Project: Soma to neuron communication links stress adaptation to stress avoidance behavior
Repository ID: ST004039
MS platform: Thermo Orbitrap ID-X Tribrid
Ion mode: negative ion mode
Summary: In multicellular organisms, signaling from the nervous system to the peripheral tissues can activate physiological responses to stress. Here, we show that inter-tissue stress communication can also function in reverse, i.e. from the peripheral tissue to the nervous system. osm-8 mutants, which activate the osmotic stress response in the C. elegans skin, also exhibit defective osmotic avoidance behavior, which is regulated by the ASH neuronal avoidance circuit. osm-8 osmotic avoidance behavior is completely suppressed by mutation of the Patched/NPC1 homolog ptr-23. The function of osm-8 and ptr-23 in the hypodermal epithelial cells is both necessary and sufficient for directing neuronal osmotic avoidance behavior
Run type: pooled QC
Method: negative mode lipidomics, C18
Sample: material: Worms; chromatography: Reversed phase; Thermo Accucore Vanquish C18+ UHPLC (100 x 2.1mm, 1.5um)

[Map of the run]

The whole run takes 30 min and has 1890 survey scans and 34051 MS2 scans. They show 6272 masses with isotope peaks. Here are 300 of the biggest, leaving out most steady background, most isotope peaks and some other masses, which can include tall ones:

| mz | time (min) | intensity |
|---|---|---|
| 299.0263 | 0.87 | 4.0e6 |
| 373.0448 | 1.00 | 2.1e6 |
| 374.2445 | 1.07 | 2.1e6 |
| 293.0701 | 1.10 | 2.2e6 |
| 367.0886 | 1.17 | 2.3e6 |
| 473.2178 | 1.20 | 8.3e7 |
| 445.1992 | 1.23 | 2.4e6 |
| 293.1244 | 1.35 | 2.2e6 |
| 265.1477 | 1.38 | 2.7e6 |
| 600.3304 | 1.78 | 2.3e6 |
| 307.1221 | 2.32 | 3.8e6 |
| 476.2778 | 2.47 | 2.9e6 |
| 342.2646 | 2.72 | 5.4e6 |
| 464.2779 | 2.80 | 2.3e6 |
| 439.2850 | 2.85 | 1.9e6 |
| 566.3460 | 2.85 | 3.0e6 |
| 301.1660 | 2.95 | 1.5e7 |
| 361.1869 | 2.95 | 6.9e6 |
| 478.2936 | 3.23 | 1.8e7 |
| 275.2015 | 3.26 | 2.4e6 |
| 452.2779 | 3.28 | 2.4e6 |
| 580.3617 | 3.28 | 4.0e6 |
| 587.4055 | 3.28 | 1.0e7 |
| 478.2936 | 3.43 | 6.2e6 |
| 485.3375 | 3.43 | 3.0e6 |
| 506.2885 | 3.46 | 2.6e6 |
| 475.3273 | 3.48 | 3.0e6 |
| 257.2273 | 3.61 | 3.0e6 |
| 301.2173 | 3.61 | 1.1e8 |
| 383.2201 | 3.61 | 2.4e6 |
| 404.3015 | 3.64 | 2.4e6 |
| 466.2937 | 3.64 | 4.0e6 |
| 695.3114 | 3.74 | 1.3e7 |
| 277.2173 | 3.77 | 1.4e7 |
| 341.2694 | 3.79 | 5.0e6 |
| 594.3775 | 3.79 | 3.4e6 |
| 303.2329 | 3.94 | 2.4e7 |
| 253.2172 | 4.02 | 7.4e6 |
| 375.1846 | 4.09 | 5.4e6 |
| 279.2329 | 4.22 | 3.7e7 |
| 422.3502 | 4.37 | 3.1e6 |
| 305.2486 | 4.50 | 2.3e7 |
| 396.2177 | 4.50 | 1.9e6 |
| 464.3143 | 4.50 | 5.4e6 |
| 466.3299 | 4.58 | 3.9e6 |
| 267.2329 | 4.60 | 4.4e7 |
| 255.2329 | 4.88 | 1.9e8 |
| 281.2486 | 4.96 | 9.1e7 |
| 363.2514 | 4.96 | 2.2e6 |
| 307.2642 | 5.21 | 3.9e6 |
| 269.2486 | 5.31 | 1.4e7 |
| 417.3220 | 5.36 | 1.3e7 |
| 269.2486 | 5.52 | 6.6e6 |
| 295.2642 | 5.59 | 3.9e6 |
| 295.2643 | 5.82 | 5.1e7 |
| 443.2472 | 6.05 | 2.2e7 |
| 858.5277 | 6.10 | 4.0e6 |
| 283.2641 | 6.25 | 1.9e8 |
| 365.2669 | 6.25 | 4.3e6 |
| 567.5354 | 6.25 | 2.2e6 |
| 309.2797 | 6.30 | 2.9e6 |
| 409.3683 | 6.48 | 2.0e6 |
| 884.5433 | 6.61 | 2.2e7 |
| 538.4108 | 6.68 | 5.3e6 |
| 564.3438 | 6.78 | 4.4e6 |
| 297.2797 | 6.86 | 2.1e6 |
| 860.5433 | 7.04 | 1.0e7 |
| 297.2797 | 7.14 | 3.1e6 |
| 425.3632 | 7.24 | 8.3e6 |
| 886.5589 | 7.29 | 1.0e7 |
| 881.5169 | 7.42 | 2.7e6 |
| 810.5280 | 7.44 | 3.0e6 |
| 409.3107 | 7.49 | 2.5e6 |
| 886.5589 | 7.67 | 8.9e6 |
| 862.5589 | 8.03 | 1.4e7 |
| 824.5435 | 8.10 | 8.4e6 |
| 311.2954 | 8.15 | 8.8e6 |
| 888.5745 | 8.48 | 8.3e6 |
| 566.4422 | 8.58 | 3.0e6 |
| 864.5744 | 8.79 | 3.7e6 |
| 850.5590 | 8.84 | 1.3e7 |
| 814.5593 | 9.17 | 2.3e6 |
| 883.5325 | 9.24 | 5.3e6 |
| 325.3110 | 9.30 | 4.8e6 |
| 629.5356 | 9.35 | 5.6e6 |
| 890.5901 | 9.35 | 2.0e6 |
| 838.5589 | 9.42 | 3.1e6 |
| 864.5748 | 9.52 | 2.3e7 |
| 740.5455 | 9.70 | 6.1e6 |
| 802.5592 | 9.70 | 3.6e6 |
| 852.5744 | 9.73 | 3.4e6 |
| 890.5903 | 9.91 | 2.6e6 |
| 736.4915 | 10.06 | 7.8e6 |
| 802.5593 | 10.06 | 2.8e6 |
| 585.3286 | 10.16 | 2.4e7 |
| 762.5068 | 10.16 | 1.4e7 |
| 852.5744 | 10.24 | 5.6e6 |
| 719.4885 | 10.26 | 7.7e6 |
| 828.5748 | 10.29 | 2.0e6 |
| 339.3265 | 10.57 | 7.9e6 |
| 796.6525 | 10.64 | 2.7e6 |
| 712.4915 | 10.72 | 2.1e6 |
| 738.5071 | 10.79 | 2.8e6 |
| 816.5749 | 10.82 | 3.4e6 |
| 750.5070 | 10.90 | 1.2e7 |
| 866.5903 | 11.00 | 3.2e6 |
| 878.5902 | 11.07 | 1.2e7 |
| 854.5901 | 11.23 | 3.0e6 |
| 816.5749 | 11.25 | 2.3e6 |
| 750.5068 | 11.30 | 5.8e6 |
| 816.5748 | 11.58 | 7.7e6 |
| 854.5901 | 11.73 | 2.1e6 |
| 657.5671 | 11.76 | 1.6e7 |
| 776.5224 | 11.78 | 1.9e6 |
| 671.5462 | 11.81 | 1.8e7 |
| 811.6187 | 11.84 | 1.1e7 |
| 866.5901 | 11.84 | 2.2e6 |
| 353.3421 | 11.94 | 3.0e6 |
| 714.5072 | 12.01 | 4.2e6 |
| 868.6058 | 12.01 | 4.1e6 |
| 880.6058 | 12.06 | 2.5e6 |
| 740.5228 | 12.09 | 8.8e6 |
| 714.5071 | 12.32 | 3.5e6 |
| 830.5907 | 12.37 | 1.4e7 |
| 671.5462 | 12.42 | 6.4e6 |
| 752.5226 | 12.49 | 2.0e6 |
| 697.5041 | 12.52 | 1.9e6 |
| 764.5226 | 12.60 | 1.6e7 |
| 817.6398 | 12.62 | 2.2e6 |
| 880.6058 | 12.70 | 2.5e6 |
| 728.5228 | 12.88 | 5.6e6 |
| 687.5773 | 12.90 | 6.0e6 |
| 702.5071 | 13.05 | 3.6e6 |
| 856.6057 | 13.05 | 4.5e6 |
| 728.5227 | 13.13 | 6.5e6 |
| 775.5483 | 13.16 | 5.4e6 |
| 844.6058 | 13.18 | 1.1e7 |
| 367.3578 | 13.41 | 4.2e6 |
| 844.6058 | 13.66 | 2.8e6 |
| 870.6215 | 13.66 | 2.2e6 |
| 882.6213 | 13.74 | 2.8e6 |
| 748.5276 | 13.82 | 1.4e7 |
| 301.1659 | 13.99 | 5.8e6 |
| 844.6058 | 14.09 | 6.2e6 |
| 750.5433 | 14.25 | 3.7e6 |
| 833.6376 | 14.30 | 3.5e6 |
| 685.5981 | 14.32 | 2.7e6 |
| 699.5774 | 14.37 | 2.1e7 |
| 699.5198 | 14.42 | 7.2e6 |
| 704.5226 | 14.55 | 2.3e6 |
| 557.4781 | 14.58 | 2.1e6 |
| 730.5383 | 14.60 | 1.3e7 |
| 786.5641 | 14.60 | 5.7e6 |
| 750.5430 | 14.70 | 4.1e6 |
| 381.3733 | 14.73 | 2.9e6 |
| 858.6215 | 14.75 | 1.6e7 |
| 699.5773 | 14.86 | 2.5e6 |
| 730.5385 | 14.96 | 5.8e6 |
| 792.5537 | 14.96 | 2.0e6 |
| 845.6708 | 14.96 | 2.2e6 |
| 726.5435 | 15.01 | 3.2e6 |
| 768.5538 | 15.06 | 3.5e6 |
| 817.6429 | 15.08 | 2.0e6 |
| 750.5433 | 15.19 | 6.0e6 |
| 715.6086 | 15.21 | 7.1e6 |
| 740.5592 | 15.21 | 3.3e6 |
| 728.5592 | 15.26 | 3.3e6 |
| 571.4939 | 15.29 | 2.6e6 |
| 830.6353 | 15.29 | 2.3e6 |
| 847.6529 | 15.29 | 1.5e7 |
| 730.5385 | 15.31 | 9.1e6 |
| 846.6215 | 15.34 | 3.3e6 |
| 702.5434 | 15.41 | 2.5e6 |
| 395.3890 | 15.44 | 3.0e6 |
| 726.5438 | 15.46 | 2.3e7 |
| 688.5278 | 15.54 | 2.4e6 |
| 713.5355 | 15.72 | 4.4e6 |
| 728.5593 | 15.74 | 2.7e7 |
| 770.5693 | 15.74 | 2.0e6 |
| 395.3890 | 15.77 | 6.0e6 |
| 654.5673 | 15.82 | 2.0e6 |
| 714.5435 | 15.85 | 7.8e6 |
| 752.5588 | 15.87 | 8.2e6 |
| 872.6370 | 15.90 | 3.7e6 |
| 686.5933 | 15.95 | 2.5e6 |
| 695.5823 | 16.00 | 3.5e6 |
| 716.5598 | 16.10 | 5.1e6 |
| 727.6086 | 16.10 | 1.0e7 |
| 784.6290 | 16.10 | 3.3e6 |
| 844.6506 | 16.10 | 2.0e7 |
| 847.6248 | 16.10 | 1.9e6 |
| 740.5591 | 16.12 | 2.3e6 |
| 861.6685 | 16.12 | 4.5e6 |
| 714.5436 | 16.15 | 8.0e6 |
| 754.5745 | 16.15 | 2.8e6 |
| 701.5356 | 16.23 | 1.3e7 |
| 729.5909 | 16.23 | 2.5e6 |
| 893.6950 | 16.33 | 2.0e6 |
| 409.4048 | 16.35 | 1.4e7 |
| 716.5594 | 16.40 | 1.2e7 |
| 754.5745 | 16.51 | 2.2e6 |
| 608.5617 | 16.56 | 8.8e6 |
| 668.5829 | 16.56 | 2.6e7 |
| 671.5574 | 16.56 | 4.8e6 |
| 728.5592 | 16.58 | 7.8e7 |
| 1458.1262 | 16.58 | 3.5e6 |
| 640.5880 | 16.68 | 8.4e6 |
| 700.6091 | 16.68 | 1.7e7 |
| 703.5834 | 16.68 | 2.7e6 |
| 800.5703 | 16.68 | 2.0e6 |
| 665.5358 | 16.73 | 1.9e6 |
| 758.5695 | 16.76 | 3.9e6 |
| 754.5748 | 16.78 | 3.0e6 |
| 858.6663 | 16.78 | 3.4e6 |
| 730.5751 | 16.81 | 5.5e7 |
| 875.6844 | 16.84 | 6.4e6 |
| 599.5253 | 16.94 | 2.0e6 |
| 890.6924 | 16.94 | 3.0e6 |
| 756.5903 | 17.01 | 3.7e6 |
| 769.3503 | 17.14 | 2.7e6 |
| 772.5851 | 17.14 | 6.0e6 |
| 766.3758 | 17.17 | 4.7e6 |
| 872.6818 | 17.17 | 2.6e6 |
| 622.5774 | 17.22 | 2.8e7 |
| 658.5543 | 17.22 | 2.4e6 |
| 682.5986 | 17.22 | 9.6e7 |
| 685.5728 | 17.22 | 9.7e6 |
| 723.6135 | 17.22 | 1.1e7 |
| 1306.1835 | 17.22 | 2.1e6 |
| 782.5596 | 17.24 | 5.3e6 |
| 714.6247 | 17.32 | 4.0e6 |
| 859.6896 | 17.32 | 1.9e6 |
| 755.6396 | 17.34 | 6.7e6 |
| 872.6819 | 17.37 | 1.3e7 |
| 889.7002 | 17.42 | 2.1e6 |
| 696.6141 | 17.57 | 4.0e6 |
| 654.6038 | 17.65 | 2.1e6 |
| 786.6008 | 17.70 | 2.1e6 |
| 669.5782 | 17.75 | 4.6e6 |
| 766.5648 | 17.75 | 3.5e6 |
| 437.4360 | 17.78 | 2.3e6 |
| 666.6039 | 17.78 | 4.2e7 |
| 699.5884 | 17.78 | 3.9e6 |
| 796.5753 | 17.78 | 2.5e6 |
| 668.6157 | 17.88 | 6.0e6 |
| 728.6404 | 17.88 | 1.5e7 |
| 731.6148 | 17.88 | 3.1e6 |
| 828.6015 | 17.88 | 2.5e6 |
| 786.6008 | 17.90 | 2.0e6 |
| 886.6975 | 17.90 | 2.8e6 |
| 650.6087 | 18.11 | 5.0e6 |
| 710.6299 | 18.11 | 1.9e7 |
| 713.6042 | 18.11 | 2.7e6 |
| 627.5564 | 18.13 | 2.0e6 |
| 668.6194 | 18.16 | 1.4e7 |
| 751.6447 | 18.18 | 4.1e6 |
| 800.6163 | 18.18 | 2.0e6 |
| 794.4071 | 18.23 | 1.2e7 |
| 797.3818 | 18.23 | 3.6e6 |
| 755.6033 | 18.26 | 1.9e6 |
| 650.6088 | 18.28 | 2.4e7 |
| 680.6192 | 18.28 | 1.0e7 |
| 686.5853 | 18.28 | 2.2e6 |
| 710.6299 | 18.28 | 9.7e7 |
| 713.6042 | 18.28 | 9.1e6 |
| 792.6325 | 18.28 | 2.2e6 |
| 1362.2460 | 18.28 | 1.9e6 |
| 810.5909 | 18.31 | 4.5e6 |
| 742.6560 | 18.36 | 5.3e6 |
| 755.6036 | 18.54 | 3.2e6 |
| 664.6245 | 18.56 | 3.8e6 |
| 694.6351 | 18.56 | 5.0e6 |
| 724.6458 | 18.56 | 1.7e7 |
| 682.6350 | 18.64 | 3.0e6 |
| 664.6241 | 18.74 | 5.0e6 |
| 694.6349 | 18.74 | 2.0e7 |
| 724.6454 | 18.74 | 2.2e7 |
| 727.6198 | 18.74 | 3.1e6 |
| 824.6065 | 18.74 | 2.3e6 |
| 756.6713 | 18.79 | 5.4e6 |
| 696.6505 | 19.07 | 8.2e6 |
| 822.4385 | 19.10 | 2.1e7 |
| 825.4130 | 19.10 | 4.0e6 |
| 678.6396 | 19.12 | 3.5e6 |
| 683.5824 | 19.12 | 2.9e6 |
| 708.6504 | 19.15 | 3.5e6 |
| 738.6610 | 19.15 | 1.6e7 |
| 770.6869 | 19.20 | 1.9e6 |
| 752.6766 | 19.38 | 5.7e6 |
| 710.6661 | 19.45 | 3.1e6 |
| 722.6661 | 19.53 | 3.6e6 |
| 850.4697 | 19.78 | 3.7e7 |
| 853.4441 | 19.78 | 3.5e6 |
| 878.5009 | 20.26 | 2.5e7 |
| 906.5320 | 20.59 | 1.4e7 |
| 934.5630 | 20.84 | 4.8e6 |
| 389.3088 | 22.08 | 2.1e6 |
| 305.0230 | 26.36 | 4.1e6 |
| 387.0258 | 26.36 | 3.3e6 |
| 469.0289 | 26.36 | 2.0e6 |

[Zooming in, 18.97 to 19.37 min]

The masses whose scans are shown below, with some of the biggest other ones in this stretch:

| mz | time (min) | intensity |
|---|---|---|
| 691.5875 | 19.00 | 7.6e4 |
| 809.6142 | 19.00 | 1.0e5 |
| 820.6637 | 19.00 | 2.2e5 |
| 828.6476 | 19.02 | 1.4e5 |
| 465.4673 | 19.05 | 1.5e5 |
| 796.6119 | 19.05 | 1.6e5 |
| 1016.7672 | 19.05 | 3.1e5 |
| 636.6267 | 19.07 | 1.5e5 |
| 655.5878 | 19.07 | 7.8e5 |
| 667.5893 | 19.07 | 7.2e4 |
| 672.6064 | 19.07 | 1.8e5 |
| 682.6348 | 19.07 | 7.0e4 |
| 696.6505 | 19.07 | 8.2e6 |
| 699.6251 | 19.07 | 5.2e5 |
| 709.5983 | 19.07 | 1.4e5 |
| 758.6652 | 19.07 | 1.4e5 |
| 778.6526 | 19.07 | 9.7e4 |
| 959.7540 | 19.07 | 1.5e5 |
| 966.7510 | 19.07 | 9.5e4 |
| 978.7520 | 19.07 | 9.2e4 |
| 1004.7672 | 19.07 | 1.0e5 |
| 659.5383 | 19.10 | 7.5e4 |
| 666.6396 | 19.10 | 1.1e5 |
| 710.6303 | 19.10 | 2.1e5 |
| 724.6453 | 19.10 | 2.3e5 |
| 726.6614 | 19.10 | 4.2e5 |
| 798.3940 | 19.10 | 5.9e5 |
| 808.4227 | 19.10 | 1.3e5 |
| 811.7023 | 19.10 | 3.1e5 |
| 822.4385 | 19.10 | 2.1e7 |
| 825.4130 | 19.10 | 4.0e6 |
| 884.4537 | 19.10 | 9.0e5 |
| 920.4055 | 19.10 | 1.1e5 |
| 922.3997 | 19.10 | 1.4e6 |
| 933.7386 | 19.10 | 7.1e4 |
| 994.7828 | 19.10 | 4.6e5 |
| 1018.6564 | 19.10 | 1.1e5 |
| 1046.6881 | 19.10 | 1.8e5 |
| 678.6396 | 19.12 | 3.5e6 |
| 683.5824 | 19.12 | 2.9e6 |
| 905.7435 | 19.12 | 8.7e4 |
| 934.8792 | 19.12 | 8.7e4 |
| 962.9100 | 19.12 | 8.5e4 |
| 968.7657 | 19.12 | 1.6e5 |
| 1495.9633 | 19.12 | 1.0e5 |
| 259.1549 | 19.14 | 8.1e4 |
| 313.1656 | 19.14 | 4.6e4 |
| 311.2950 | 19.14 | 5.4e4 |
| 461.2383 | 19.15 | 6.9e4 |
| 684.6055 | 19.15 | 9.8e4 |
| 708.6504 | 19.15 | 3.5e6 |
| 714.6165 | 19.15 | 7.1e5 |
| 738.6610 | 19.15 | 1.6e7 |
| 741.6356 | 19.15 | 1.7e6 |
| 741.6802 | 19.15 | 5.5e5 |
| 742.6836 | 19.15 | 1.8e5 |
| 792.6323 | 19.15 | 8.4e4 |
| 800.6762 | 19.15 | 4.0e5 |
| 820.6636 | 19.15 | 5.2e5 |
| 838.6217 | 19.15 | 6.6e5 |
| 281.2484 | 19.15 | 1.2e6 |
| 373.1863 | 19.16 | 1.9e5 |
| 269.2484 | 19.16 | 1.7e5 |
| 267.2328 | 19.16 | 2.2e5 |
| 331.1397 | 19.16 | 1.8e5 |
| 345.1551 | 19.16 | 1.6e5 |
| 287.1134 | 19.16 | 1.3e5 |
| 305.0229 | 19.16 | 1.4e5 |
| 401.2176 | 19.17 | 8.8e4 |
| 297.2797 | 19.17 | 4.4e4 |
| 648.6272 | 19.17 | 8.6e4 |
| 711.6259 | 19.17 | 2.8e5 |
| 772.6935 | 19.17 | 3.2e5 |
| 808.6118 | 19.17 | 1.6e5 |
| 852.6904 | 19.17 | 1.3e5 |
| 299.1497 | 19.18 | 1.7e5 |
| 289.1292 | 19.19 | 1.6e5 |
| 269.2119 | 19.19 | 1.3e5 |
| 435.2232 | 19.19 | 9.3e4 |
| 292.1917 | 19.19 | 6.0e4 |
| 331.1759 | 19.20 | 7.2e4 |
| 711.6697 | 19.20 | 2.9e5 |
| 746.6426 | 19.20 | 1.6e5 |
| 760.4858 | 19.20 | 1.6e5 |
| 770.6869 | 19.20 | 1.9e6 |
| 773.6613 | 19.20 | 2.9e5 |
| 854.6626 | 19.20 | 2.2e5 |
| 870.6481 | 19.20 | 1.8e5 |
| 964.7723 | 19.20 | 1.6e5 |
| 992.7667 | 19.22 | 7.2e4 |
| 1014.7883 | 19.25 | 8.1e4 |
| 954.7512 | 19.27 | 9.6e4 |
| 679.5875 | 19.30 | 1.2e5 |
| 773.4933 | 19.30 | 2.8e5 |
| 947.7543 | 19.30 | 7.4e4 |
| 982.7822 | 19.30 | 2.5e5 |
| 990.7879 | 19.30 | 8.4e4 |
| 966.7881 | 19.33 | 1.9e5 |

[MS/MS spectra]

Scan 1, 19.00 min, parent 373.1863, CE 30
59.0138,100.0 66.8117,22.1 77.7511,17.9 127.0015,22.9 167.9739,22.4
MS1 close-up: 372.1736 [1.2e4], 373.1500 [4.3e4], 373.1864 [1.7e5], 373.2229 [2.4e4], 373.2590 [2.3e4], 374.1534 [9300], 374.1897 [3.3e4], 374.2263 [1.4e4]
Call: Tentative composition C18H29O8-. Confidence 0.87.

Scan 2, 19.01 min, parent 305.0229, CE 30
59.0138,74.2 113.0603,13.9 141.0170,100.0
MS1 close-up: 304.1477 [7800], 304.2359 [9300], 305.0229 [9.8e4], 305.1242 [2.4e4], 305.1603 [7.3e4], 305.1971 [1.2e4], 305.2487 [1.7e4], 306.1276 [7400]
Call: Reads as salt cluster ion (C8H12O8Na3-). Confidence 0.97. The spectrum may be mixed.

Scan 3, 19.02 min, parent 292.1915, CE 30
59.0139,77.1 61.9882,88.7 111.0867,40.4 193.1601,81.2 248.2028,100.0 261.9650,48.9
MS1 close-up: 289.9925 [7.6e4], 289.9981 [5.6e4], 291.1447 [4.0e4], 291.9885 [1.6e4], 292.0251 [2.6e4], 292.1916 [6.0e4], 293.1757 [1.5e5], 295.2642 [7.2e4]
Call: Composition C17H26NO3-; not identified further. This scan alone may not settle the call. Confidence 0.91.

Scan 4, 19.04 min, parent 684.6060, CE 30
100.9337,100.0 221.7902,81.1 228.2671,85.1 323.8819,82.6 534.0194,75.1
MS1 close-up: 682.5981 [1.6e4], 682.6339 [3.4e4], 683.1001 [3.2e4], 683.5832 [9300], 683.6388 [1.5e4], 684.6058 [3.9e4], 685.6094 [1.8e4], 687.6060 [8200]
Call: Reads as inorganic or metal-containing ion. Confidence 0.65.

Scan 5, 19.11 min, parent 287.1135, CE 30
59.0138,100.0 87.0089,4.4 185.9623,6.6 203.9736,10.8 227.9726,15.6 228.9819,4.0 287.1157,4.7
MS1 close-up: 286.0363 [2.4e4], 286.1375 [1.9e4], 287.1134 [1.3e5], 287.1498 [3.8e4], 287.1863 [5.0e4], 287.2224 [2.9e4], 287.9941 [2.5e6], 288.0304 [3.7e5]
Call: Fragment formulas: 87.0089 C3H3O3-, 59.0138 C2H3O2-. Tentative composition C13H19O7-. Confidence 0.56.

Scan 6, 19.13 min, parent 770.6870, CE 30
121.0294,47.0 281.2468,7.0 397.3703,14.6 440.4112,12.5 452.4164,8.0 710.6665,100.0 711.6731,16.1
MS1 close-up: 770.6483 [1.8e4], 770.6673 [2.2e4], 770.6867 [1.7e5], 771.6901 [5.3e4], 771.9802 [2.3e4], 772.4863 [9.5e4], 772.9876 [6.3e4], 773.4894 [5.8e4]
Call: Peaks explained: 710.6665 C44H88NO5-, 121.0294 C7H5O2-. C46H92NO7-; most likely C44H89NO5 as [M+CH3COO]-. No structure assigned. Confidence 0.98.

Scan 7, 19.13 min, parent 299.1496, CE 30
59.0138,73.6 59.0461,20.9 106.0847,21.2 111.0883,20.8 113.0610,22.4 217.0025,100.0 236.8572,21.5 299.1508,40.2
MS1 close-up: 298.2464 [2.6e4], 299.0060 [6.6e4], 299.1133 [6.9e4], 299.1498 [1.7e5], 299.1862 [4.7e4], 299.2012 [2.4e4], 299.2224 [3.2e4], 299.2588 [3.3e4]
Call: Composition C15H23O6-; not identified further. Another ion of the same compound would help confirm this. The spectrum may be mixed.

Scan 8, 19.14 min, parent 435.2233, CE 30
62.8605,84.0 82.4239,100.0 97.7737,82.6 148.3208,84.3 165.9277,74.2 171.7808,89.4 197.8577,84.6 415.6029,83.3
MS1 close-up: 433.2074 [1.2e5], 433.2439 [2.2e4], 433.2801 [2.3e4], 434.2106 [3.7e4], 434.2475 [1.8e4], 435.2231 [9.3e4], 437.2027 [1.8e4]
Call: Tentative composition C20H35O10-. This scan alone may not settle the call. Much of the strong signal is not assigned to this ion.

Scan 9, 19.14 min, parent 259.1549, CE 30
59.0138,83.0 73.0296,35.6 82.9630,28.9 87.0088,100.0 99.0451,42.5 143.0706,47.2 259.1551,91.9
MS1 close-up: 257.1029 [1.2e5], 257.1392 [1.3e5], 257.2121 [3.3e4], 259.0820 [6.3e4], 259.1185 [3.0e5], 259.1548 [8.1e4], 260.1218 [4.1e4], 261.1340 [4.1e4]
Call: Assigned ions: 143.0706 C7H11O3-, 99.0451 C5H7O2-, 87.0088 C3H3O3-, 59.0138 C2H3O2-. Composition C13H23O5-; not identified further. Confidence 1.00.

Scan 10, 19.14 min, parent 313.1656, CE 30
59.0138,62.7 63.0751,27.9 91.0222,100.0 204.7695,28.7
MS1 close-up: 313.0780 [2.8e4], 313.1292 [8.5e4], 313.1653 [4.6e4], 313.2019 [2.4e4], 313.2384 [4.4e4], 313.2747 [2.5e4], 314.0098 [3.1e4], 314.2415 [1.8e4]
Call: Tentative composition C16H25O6-. This scan alone may not settle the call. Much of the strong signal is not assigned to this ion. The spectrum may be mixed.

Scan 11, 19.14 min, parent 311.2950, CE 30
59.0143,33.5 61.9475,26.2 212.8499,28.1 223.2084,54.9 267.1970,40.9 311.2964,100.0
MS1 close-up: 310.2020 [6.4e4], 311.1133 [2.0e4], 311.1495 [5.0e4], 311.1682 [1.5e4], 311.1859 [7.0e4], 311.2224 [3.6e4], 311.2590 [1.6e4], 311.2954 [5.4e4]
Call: Tentative composition C20H39O2-. This scan alone may not settle the call. The spectrum may be mixed.

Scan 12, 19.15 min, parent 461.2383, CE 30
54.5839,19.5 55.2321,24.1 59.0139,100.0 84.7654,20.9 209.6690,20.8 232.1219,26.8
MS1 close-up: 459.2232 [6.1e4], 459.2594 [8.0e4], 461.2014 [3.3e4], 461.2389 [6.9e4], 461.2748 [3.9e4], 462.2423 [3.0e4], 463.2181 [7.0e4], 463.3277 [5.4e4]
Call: Composition C22H37O10-; not identified further. This scan alone may not settle the call. Much of the strong signal is not assigned to this ion. The spectrum may be mixed.

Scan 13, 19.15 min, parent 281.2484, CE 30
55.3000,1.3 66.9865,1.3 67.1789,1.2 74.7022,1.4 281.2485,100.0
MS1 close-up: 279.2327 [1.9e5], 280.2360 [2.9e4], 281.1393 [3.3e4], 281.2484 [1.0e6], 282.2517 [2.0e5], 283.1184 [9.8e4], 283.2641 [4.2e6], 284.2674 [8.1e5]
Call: Tentative composition C18H33O2-. This scan alone may not settle the call.

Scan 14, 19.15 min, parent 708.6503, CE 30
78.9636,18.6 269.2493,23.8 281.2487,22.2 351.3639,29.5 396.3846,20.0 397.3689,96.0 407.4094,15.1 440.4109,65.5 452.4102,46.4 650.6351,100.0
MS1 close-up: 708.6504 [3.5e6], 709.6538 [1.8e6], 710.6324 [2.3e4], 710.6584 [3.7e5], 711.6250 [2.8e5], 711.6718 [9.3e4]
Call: Assigned ions: 440.4109 C27H54NO3-, 397.3689 C25H49O3-. Composition C44H86NO5-; not identified further. Confidence 0.98.

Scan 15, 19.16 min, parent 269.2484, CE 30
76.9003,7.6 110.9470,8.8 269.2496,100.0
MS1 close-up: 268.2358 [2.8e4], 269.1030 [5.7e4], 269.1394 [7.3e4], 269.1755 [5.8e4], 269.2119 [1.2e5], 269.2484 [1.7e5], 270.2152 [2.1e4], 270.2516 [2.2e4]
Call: Tentative composition C17H33O2-. May be an in-source fragment. The spectrum may be mixed.

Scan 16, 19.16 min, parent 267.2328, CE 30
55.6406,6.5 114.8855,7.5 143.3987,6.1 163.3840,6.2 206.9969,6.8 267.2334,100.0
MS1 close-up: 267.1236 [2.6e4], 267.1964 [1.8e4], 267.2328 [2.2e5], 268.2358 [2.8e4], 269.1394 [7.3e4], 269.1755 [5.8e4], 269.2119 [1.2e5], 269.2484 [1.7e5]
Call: Composition C17H31O2-; not identified further. May be an in-source fragment.

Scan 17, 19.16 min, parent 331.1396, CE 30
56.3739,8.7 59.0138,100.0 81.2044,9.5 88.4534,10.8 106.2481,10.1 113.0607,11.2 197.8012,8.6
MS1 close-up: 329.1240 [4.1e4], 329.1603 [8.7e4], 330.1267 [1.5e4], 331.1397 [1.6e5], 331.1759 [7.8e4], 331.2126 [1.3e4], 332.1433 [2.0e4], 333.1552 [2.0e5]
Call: Fragments: 113.0607 C6H9O2-, 59.0138 C2H3O2-. Composition C15H23O8-; not identified further. Confidence 0.92.

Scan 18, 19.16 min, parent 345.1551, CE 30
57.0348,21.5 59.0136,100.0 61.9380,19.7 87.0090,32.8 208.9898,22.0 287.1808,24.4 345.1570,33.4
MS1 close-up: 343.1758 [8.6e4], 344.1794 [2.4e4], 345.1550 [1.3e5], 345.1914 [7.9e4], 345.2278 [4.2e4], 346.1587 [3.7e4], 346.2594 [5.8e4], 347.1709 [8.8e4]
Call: Composition C16H25O8-; not identified further. Confidence 0.97.

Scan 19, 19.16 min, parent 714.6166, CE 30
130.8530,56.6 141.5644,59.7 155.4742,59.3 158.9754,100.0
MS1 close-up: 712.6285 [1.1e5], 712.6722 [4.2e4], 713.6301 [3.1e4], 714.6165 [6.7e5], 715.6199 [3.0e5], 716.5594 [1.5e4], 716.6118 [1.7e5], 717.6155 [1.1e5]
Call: Composition C43H85ClNO4-; not identified further. Another ion of the same compound would help confirm this. Much of the strong signal is not assigned to this ion.

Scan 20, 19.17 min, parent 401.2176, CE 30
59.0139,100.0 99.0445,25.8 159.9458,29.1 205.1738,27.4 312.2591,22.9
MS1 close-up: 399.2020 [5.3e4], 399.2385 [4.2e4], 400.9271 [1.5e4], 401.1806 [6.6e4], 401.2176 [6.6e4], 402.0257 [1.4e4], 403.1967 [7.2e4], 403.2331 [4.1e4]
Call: Assigned product ions: 99.0445 C5H7O2-, 59.0139 C2H3O2-. Composition C20H33O8-; not identified further. Confidence 1.00.

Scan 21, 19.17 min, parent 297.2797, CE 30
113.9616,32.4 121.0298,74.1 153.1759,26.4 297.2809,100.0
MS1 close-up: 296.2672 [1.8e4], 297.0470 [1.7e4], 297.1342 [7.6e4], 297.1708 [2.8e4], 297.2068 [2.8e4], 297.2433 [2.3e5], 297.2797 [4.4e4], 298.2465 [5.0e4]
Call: Tentative composition C19H37O2-. The spectrum may be mixed.

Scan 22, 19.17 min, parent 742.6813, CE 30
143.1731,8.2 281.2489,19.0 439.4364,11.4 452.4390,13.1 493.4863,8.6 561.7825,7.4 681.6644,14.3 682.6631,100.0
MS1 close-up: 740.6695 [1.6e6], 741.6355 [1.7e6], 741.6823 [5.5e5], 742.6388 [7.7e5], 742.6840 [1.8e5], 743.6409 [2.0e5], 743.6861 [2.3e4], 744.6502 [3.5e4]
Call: Ranked ion formulas (unconfirmed): C47H88N3O3-, score 0.09. The spectrum may be mixed.

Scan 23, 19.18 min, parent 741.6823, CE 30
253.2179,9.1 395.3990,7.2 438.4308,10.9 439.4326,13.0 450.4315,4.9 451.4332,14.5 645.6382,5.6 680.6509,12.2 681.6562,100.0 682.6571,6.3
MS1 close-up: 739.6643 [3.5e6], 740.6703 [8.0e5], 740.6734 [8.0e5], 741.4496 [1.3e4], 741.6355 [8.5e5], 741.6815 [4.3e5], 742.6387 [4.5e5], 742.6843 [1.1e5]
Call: Tentative composition C45H90NO6-. The selected precursor is its M+1 isotope peak. The spectrum may be mixed.

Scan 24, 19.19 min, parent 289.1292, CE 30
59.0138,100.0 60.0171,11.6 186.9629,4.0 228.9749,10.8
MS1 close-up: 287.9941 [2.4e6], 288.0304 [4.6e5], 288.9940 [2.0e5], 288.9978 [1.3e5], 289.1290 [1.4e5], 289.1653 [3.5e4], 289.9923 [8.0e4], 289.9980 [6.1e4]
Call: Tentative composition C13H21O7-. This scan alone may not settle the call. Confidence 0.79. The spectrum may be mixed.

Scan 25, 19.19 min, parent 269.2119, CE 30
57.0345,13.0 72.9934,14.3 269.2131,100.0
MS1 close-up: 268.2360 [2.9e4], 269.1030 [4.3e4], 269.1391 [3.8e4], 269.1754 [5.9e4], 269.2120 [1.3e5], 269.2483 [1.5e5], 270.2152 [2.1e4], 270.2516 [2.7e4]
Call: Composition C16H29O3-; not identified further. This scan alone may not settle the call. Confidence 0.92. The spectrum may be mixed.

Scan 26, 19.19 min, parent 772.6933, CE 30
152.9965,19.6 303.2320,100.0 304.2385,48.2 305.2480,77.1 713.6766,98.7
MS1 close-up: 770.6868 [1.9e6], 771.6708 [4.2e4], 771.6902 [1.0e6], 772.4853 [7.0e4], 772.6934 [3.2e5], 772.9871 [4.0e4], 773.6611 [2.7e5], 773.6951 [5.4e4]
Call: A weak lead: Cer 44:0;O4, C44H89NO5, [M+CH3COO]-. The selected precursor is its M+2 isotope peak. Confidence 0.66.

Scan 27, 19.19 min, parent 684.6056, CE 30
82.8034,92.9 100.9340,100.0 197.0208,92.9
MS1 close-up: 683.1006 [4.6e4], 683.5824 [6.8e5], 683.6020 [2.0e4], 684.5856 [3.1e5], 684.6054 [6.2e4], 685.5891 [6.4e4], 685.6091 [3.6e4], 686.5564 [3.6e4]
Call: Appears at about the same time as scan 14, and the two masses fit one molecule, C42H83NO3, as [M+CH3COO]- there and [M+Cl]- here. The ion is then C42H83ClNO3-.

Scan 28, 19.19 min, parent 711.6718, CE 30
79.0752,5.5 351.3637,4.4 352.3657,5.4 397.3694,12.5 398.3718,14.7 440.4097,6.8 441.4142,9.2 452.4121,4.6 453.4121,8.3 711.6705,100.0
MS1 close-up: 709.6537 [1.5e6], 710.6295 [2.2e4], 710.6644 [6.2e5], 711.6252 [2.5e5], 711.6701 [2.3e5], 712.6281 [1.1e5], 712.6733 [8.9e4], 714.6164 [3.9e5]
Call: Composition C44H88NO5-; not identified further. The selected precursor is its M+1 isotope peak. The spectrum may be mixed.

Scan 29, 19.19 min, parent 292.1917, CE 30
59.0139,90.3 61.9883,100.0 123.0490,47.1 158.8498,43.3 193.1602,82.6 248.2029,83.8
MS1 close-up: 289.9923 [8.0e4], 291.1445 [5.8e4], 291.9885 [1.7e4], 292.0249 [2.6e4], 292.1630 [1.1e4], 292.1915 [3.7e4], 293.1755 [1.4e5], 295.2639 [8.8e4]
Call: Composition C17H26NO3-; not identified further. This scan alone may not settle the call. Confidence 0.91. The spectrum may be mixed.

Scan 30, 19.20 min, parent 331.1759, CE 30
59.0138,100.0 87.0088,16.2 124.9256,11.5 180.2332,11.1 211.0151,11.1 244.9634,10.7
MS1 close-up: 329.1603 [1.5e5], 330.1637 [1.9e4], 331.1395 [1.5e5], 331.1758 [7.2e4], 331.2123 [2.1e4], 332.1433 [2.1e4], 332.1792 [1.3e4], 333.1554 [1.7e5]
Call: Assigned ions: 87.0088 C3H3O3-, 59.0138 C2H3O2-. Tentative composition C16H27O7-. Confidence 0.66. The spectrum may be mixed.

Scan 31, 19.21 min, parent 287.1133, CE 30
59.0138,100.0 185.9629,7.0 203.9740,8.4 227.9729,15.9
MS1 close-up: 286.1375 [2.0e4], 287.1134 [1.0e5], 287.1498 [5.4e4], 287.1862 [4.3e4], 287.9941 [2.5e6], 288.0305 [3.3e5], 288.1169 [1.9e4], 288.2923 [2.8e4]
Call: Tentative composition C13H19O7-. Another ion of the same compound would help confirm this. Confidence 0.55. The spectrum may be mixed.

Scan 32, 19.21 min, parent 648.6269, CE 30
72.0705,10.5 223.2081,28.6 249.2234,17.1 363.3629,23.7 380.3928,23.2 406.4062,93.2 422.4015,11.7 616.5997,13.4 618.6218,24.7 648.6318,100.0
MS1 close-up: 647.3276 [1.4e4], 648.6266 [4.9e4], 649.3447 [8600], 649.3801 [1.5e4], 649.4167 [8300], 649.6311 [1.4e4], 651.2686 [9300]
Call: Appears at about the same time as scan 14, and the two masses fit one molecule, C42H83NO3, as [M+CH3COO]- there and [M-H]- here. Lipid Cer 42:1;O2 (C42H83NO3, [M-H]-); chains and positions are not fixed.

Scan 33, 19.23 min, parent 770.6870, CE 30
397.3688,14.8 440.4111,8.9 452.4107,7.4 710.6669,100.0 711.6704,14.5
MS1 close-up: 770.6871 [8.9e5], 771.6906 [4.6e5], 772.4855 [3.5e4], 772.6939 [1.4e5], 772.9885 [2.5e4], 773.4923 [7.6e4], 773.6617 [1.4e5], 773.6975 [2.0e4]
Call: C46H92NO7-; most likely C44H89NO5 as [M+CH3COO]-. No structure assigned. Confidence 0.98.

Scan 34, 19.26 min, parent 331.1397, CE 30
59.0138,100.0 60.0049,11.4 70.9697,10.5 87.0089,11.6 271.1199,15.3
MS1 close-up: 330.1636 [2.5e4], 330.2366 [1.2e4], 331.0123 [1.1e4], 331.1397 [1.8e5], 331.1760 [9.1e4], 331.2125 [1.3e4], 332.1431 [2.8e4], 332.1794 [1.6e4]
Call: Peaks explained: 87.0089 C3H3O3-, 59.0138 C2H3O2-. Composition C15H23O8-; not identified further. Confidence 0.99.

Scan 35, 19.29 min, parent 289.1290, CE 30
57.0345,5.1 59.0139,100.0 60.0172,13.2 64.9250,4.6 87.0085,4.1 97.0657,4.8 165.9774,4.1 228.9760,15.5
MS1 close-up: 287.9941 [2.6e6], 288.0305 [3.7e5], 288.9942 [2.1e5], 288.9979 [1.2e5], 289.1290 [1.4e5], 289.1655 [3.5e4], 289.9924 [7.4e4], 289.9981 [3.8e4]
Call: Composition C13H21O7-; not identified further. Another ion of the same compound would help confirm this. Confidence 0.93.

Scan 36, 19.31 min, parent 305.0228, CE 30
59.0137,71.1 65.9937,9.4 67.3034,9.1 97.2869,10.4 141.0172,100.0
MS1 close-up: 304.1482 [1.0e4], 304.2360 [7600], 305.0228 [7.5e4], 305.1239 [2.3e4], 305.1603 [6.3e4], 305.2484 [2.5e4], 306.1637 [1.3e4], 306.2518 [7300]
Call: Reads as salt cluster ion (C8H12O8Na3-). This scan alone may not settle the call. Confidence 0.95. The spectrum may be mixed.

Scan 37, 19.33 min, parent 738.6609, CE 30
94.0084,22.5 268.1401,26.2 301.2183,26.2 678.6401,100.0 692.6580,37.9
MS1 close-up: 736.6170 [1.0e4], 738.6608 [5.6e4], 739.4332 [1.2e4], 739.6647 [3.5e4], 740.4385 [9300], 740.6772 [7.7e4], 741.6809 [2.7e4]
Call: Fragment formulas: 692.6580 C44H86NO4-, 678.6401 C43H84NO4-. Composition C45H88NO6-; not identified further. Confidence 0.98.

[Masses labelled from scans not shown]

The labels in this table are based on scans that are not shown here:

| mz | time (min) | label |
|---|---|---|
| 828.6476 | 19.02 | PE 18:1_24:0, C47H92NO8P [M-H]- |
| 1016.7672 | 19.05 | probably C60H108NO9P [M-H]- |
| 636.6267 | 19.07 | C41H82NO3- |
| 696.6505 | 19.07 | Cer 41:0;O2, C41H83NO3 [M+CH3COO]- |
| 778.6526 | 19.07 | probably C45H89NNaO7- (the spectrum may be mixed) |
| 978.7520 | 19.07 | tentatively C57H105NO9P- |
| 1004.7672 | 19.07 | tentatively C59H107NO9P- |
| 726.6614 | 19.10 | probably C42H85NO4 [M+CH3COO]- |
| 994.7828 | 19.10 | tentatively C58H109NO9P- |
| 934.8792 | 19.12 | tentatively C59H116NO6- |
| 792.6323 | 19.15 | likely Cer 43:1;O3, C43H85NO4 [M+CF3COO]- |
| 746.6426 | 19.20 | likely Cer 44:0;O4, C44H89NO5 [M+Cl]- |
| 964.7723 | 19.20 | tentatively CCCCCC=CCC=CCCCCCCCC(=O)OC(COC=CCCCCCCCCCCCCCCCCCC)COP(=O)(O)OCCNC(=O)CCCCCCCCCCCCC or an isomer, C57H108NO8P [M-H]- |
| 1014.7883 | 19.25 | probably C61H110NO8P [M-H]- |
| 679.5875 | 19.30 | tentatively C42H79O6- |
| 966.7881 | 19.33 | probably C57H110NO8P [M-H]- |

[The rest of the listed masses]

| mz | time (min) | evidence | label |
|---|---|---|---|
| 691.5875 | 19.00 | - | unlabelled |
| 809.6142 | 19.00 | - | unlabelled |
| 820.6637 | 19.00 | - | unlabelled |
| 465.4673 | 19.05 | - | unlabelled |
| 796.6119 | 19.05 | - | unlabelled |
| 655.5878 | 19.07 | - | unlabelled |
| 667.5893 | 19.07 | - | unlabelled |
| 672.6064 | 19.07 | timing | probably [M+Cl]- of the molecule that gives 696.6505 (Cer 41:0;O2) |
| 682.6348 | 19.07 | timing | probably [M+HCOO]- of the molecule that gives 696.6505 (Cer 41:0;O2) |
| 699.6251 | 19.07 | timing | probably [M+NO3]- of the molecule that gives 696.6505 (Cer 41:0;O2) |
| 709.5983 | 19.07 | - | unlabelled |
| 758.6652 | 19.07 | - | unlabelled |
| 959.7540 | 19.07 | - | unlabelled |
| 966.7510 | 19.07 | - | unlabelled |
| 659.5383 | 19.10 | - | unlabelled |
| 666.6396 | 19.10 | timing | probably [M-H]- of the molecule that gives 726.6614 (C42H85NO4) |
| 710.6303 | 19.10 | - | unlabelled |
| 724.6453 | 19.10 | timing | probably [M+HCOO]- of the molecule that gives 792.6323 (likely Cer 43:1;O3) |
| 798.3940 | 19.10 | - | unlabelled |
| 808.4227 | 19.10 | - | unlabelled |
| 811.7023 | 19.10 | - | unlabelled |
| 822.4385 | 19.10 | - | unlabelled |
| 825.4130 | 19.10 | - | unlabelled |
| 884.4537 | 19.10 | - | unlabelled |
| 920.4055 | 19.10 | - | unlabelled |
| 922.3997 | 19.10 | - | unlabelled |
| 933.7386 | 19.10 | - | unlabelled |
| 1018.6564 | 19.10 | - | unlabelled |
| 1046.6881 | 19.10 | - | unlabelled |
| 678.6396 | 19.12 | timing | probably [M-H]- of the molecule that gives 792.6323 (likely Cer 43:1;O3) |
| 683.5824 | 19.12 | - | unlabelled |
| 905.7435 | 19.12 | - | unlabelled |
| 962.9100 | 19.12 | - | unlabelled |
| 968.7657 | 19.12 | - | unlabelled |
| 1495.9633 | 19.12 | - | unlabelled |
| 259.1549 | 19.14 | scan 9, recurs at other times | C13H23O5- (perhaps background, or a peak's tail) |
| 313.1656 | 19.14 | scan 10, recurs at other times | tentatively C16H25O6- (the spectrum may be mixed) (perhaps background, or a peak's tail) |
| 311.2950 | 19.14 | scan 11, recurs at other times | tentatively C20H39O2- (the spectrum may be mixed) (perhaps background, or a peak's tail) |
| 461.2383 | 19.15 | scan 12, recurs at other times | probably C22H37O10- (the spectrum may be mixed) (perhaps background, or a peak's tail) |
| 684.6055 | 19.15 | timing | probably [M+Cl]- of the molecule that gives 708.6504 (C42H83NO3) |
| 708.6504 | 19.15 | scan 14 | C44H86NO5-, which with 648.6272, 684.6055 and 711.6259 fits [M+CH3COO]- of C42H83NO3 |
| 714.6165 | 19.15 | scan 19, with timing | probably [M+Cl]- of the molecule that gives 792.6323 (likely Cer 43:1;O3) |
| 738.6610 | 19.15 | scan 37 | C45H88NO6- |
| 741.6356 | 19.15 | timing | probably [M+NO3]- of the molecule that gives 792.6323 (likely Cer 43:1;O3) |
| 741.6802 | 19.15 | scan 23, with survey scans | probably an isotope peak of 738.6610 |
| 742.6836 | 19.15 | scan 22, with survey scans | probably an isotope peak of 738.6610 |
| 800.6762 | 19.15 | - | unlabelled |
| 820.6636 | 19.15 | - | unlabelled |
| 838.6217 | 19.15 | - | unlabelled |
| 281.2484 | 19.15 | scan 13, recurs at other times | tentatively C18H33O2- (perhaps background, or a peak's tail) |
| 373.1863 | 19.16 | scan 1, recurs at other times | tentatively C18H29O8- (perhaps background, or a peak's tail) |
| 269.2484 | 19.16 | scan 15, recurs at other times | tentatively C17H33O2- (the spectrum may be mixed) (perhaps background, or a peak's tail) |
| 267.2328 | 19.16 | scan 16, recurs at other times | probably C17H31O2- (perhaps background, or a peak's tail) |
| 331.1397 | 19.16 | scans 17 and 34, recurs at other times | C15H23O8- (perhaps background, or a peak's tail) |
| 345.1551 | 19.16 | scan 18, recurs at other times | C16H25O8- (perhaps background, or a peak's tail) |
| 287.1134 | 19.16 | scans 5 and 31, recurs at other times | tentatively C13H19O7- (perhaps background, or a peak's tail) |
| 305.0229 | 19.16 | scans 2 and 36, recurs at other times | probably a salt cluster ion (perhaps background, or a peak's tail) |
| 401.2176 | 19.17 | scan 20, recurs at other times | C20H33O8- (perhaps background, or a peak's tail) |
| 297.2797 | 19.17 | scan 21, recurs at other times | tentatively C19H37O2- (the spectrum may be mixed) (perhaps background, or a peak's tail) |
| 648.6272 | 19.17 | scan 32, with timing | probably [M-H]- of the molecule that gives 708.6504 (C42H83NO3) |
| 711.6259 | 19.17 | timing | probably [M+NO3]- of the molecule that gives 708.6504 (C42H83NO3) |
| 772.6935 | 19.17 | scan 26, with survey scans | probably an isotope peak of 770.6869 |
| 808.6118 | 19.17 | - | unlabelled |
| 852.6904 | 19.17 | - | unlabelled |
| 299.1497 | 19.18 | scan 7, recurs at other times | probably C15H23O6- (the spectrum may be mixed) (perhaps background, or a peak's tail) |
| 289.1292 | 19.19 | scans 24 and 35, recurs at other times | tentatively C13H21O7- (the spectrum may be mixed) (perhaps background, or a peak's tail) |
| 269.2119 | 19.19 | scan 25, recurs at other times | probably C16H29O3- (the spectrum may be mixed) (perhaps background, or a peak's tail) |
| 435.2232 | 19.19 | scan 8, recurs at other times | tentatively C20H35O10- (the spectrum may be mixed) (perhaps background, or a peak's tail) |
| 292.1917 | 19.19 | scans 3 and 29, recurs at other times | probably C17H26NO3- (perhaps background, or a peak's tail) |
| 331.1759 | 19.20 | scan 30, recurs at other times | tentatively C16H27O7- (the spectrum may be mixed) (perhaps background, or a peak's tail) |
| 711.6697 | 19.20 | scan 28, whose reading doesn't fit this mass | unlabelled |
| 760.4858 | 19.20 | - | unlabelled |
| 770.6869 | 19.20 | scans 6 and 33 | probably C44H89NO5 [M+CH3COO]- |
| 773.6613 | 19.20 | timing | probably [M+NO3]- of the molecule that gives 746.6426 (likely Cer 44:0;O4) |
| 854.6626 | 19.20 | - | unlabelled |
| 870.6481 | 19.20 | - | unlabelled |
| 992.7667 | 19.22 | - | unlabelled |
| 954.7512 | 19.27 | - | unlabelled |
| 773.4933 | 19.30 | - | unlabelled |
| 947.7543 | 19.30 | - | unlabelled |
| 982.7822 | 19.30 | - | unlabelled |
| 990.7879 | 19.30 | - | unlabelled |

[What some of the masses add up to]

- At 19.07 min, 4 masses probably come from one molecule, Cer 41:0;O2 (C41H83NO3): 696.6505 [M+CH3COO]-, 682.6348 [M+HCOO]-, 672.6064 [M+Cl]- and 699.6251 [M+NO3]-.
- At 19.10 min, 2 masses probably come from one molecule, C42H85NO4: 726.6614 [M+CH3COO]- and 666.6396 [M-H]-.
- At 19.15 min, 5 masses probably come from one molecule, likely Cer 43:1;O3 (C43H85NO4): 792.6323 [M+CF3COO]-, 678.6396 [M-H]-, 724.6453 [M+HCOO]-, 714.6165 [M+Cl]- and 741.6356 [M+NO3]-.
- At 19.15 min, 4 masses probably come from one molecule, C42H83NO3: 708.6504 [M+CH3COO]-, 648.6272 [M-H]-, 684.6055 [M+Cl]- and 711.6259 [M+NO3]-.
- At 19.20 min, 2 masses probably come from one molecule, likely Cer 44:0;O4 (C44H89NO5): 746.6426 [M+Cl]- and 773.6613 [M+NO3]-.